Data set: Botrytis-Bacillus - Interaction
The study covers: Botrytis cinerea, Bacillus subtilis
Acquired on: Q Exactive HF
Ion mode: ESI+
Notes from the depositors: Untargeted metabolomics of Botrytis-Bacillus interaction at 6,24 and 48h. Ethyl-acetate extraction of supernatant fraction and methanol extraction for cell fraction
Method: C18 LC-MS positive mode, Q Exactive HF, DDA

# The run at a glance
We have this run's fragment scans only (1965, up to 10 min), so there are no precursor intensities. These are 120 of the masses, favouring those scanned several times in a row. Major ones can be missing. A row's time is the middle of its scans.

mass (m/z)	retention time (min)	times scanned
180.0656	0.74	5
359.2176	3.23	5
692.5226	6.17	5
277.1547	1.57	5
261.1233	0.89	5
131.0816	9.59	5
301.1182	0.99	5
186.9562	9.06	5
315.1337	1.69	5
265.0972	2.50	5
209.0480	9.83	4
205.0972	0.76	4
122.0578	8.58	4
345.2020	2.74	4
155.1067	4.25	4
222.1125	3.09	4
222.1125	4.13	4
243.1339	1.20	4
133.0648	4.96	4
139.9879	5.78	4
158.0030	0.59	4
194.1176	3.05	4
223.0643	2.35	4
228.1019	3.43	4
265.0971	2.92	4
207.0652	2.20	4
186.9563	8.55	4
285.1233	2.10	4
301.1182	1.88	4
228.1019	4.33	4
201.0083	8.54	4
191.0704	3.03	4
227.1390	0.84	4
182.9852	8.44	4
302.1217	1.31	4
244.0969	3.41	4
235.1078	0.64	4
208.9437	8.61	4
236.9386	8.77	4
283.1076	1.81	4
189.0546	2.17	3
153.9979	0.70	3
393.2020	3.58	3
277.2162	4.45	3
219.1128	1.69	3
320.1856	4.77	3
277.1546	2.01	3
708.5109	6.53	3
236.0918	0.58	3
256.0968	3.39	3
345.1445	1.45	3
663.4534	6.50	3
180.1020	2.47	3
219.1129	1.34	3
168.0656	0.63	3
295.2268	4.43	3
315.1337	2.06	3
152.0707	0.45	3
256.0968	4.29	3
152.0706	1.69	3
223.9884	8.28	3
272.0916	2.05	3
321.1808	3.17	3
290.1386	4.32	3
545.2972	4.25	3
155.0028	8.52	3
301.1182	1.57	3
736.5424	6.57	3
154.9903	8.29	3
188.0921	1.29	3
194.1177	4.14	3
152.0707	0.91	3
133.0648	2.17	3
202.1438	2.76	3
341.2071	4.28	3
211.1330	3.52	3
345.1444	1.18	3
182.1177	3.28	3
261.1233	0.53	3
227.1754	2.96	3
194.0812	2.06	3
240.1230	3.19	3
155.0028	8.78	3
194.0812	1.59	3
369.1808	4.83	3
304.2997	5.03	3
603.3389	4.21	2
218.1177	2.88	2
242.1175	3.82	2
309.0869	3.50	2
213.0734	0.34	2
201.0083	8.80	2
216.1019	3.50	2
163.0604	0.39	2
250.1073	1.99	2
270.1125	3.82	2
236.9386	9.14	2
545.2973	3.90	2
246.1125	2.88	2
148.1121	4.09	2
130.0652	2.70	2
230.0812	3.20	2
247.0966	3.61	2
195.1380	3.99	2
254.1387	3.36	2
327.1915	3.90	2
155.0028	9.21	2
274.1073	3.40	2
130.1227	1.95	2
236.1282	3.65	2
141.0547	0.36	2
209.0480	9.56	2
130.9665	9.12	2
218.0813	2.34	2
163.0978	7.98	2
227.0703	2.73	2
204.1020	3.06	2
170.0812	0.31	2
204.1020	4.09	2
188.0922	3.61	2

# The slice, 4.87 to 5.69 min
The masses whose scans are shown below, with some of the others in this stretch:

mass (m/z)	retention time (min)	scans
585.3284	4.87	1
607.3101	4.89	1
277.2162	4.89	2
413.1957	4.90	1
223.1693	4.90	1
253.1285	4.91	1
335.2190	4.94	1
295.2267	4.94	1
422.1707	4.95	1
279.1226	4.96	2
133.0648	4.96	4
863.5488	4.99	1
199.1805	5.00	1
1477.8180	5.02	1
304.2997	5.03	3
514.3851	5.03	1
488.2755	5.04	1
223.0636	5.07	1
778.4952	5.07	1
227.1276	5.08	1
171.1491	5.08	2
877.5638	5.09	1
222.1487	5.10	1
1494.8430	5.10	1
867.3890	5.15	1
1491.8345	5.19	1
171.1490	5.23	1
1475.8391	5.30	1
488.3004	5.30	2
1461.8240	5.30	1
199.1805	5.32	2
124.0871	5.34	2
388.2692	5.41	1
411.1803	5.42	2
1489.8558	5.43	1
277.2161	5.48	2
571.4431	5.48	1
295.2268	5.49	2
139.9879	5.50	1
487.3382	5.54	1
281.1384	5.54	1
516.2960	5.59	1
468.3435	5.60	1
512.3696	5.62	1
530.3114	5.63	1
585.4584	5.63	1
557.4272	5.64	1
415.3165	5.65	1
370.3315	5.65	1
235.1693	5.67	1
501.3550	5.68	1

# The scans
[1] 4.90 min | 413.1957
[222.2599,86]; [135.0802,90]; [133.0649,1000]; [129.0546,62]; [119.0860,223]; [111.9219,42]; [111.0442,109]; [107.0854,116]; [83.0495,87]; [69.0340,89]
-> Fragments: 133.0649 C9H9O+, 119.0860 C9H11+, 107.0854 C8H11+. Ion formula probably C24H29O6+. Confidence 0.66.

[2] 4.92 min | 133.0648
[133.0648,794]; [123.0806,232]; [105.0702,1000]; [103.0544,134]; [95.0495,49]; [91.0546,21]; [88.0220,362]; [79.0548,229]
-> Assigned product ions: 105.0702 C8H9+, 79.0548 C6H7+. The ion is C9H9O+. Confidence 1.00. Likely class: Benzene and substituted derivatives.

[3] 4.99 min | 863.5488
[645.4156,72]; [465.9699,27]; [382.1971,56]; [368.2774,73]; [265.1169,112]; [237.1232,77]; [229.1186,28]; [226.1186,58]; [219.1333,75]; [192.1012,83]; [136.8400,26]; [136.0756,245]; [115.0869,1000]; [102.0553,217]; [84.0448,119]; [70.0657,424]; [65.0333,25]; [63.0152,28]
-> Small ions: 136.0756 C8H10NO+, 115.0869 C5H11N2O+, 102.0553 C4H8NO2+, 84.0448 C4H6NO+, 70.0657 C4H8N+. Possible markers: 136.0756 (tyrosine immonium), 70.0657 (proline immonium). Formula: undetermined. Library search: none.

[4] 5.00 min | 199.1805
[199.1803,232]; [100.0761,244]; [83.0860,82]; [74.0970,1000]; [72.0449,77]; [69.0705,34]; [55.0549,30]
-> Fragments: 100.0761 C5H10NO+, 83.0860 C6H11+, 74.0970 C4H12N+. Likely formula C11H22N2O ([M+H]+, ion C11H23N2O+). Confidence 0.96. Likely class: Organic carbonic acids and derivatives.
Chance of each structure for C11H22N2O [M+H]+: 3-cyclohexyl-1,1-diethylurea, CCN(CC)C(=O)NC1CCCCC1 20%; something else 80%

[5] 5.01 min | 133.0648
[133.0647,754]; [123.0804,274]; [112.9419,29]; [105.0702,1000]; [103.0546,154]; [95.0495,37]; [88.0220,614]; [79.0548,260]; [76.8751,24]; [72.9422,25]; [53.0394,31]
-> The ion is C9H9O+. Confidence 1.00.

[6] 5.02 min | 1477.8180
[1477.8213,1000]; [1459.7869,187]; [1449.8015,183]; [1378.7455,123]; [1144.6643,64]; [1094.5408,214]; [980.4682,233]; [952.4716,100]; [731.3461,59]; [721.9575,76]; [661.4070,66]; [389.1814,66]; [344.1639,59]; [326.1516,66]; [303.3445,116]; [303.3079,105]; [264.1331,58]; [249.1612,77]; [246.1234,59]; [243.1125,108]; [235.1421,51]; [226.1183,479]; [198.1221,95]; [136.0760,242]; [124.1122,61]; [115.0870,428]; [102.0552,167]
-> Fragments: 226.1183 C10H16N3O3+, 136.0760 C8H10NO+, 115.0870 C5H11N2O+. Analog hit: Plipistatin | CCCCCCCCCCCCCC(O)CC(=O)NC(CCC(=O)O)C(=O)NC(CCCN)C(=O)NC1Cc2ccc(cc2)OC(=O)C(C(C)CC)NC(=O)C(Cc2ccc(O)cc2)NC(=O)C(CCC(N)=O)NC(=O)C2CCCN2C(=O)C(C)NC(=O)C(CCC(=O)O)NC(=O)C(C(C)O)NC1=O | [M+H]+ | delta +14.0157 | +CH2. So [M+H]+ of C73H112N12O20. Treat the relationship as a lead only.

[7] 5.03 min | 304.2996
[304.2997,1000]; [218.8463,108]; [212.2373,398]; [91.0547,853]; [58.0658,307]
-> Fragments: 212.2373 C14H30N+, 91.0547 C7H7+. [M]+ of C21H38N: Benzododecinium, CCCCCCCCCCCC[N+](C)(C)Cc1ccccc1, or an isomer much like it. Confidence 0.97. Likely class: Benzene and substituted derivatives.

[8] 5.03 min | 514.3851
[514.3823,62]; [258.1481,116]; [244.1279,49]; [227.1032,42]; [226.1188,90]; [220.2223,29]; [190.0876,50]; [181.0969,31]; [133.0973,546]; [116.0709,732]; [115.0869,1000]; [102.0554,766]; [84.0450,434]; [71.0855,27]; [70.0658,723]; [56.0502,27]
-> Fragments: 116.0709 C5H10NO2+, 115.0869 C5H11N2O+, 102.0554 C4H8NO2+, 70.0658 C4H8N+. The ion is C27H52N3O6+. Confidence 0.99. Likely class: Carboxylic acids and derivatives.

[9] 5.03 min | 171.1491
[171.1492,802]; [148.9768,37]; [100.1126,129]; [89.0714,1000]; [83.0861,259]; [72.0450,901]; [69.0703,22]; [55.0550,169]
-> Fragments: 89.0714 C3H9N2O+, 83.0861 C6H11+, 72.0450 C3H6NO+. Likely formula C9H18N2O ([M+H]+, ion C9H19N2O+). Confidence 0.90.
Chance of each structure for C9H18N2O [M+H]+: 3-Cyclohexyl-1,1-dimethylurea, CN(C)C(=O)NC1CCCCC1 28%; something else 72%

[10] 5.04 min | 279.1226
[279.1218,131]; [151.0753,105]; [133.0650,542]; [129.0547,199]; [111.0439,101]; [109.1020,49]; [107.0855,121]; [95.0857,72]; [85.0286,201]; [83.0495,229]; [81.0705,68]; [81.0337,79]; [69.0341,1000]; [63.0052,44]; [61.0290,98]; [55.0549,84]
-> Assigned product ions: 133.0650 C9H9O+, 69.0341 C4H5O+. The ion is C15H19O5+. Confidence 1.00.

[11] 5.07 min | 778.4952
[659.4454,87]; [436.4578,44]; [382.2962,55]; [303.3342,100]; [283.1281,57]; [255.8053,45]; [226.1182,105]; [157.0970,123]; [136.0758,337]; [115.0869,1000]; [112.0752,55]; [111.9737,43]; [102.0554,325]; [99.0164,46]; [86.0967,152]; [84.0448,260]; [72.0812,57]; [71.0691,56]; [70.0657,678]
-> Small ions: 136.0758 C8H10NO+, 115.0869 C5H11N2O+, 102.0554 C4H8NO2+, 84.0448 C4H6NO+, 70.0657 C4H8N+. Possible markers: 136.0758 (tyrosine immonium), 84.0448 (glutamate or glutamine fragment), 70.0657 (proline immonium). Formula: undetermined. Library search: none.

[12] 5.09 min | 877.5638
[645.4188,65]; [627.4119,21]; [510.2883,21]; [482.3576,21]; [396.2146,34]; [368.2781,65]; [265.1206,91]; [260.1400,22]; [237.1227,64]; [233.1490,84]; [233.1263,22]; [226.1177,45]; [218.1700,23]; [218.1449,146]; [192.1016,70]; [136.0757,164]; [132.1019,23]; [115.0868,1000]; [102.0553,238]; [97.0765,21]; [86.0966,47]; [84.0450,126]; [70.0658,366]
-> Small ions: 136.0757 C8H10NO+, 115.0868 C5H11N2O+, 102.0553 C4H8NO2+, 84.0450 C4H6NO+, 70.0658 C4H8N+. Possible markers: 136.0757 (tyrosine immonium), 70.0658 (proline immonium). Formula: undetermined. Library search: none.

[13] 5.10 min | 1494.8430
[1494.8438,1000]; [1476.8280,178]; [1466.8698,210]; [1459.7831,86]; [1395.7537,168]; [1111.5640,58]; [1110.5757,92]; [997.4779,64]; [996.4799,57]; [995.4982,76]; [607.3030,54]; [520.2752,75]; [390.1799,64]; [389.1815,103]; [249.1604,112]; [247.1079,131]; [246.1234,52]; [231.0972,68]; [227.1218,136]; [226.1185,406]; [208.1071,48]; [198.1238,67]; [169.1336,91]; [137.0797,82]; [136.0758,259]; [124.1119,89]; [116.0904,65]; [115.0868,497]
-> Elutes with scan 6, and together they fit one molecule, C73H112N12O20, as [M+H]+ there and [M+NH4]+ here. That would make the ion C73H116N13O20+.

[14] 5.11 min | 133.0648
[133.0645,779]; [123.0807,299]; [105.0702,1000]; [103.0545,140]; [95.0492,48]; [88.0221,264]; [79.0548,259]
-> The ion is C9H9O+. Confidence 1.00.

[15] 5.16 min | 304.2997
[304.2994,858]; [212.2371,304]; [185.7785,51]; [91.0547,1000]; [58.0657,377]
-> Fragments: 91.0547 C7H7+, 58.0657 C3H8N+. [M]+ of C21H38N: Benzododecinium, CCCCCCCCCCCC[N+](C)(C)Cc1ccccc1, or an isomer much like it. Confidence 0.97. Likely class: Benzene and substituted derivatives.

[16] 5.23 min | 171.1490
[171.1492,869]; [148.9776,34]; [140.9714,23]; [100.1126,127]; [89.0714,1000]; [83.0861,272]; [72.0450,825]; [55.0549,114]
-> Assigned ions: 100.1126 C6H14N+, 89.0714 C3H9N2O+, 83.0861 C6H11+, 72.0450 C3H6NO+, 55.0549 C4H7+. Likely formula C9H18N2O ([M+H]+, ion C9H19N2O+). Confidence 0.90.
Chance of each structure for C9H18N2O [M+H]+: 3-Cyclohexyl-1,1-dimethylurea, CN(C)C(=O)NC1CCCCC1 28%; something else 72%

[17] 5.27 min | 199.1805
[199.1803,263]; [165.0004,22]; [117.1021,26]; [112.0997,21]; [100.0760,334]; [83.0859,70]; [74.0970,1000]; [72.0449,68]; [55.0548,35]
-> Assigned ions: 100.0760 C5H10NO+, 83.0859 C6H11+, 74.0970 C4H12N+. Likely formula C11H22N2O ([M+H]+, ion C11H23N2O+). Confidence 0.96. Likely class: Organic carbonic acids and derivatives.
Chance of each structure for C11H22N2O [M+H]+: 3-cyclohexyl-1,1-diethylurea, CCN(CC)C(=O)NC1CCCCC1 20%; something else 80%

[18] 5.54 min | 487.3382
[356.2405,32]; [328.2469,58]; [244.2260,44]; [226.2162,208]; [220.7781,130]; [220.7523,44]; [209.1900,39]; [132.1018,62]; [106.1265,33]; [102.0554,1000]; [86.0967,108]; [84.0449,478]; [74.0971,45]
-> Fragment formulas: 226.2162 C14H28NO+, 132.1018 C6H14NO2+, 102.0554 C4H8NO2+, 86.0967 C5H12N+, 84.0449 C4H6NO+, 74.0971 C4H12N+. Likely formula C25H46N2O7 ([M+H]+, ion C25H47N2O7+). Confidence 0.98. Likely class: Carboxylic acids and derivatives.
Chance of each structure for C25H46N2O7 [M+H]+: Gageotetrin A, CCC(C)CCCCCCCC(O)CC(=O)NC(CCC(=O)O)C(=O)NC(CC(C)C)C(=O)O 13%; CCCCCCCCCCCC(O)CC(=O)NC(CCC(=O)O)C(=O)NC(CC(C)C)C(=O)O (in silico) 6%; CCCCCCCCCCCC(O)CC(=O)NC(CCC(=O)O)C(=O)NC(C(=O)O)C(C)CC (in silico) 3%; something else 78%

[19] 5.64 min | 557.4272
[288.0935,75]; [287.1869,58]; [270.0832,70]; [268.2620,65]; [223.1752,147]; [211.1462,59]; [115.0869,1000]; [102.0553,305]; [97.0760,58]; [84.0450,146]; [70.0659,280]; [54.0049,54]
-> Small ions: 115.0869 C5H11N2O+, 102.0553 C4H8NO2+, 97.0760 C5H9N2+, 84.0450 C4H6NO+. Formula: undetermined. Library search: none.

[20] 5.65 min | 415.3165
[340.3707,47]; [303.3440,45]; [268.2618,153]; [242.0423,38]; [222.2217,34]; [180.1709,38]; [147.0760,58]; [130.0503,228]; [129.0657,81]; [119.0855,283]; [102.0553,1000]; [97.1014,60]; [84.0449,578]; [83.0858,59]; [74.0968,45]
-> Fragment formulas: 130.0503 C5H8NO3+, 119.0855 C9H11+, 102.0553 C4H8NO2+, 84.0449 C4H6NO+. Ion formula probably C22H43N2O5+. Confidence 0.51. Likely class: Carboxylic acids and derivatives.

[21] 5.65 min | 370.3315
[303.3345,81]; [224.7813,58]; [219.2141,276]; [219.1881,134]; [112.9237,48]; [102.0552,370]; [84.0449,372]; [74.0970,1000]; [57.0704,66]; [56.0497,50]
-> Assigned ions: 84.0449 C4H6NO+, 74.0970 C4H12N+. The ion is C22H44NO3+. Confidence 1.00.

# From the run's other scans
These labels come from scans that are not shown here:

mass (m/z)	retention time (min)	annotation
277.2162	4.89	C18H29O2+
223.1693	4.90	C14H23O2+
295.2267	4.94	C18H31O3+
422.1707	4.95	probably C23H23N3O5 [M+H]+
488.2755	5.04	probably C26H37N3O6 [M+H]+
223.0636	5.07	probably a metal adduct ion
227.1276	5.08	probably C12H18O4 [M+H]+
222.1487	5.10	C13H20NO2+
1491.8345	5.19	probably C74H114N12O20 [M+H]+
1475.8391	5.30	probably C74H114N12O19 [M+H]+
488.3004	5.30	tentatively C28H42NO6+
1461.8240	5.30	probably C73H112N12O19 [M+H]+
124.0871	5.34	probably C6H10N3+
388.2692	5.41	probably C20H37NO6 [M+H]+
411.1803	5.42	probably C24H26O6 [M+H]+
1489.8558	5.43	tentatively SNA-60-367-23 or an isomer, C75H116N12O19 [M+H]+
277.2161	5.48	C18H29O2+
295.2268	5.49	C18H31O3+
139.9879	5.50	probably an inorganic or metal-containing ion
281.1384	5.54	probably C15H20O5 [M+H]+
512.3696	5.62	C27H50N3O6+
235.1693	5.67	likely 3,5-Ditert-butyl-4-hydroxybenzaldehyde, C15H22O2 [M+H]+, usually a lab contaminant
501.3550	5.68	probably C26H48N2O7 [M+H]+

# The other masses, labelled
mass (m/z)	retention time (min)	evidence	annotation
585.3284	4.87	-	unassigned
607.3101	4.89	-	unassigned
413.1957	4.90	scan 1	tentatively C24H29O6+
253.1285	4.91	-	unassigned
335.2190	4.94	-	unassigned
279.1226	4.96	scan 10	C15H19O5+
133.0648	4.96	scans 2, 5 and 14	C9H9O+
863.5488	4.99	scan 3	unassigned
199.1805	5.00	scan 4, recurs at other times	probably C11H22N2O [M+H]+ (perhaps background, or a peak's tail)
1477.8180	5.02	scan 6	probably C73H112N12O20 [M+H]+
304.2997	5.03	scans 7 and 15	Benzododecinium or an isomer, C21H38N [M]+, usually a lab contaminant
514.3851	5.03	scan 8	C27H52N3O6+
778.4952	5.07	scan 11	unassigned
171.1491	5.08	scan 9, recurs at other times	probably C9H18N2O [M+H]+ (perhaps background, or a peak's tail)
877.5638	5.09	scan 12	unassigned
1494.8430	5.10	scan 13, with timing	probably [M+NH4]+ of the molecule that gives 1477.8180 (C73H112N12O20)
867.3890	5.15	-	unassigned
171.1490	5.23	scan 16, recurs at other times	probably C9H18N2O [M+H]+ (perhaps background, or a peak's tail)
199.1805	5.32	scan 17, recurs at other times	probably C11H22N2O [M+H]+ (perhaps background, or a peak's tail)
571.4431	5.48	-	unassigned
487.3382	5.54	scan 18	probably C25H46N2O7 [M+H]+
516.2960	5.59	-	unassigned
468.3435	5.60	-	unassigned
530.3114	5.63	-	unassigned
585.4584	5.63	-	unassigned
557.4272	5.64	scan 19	unassigned
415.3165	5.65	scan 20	tentatively C22H43N2O5+
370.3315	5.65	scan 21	C22H44NO3+

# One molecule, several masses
- At 5.02 min, 2 masses probably come from one molecule, C73H112N12O20: 1477.8180 [M+H]+ and 1494.8430 [M+NH4]+.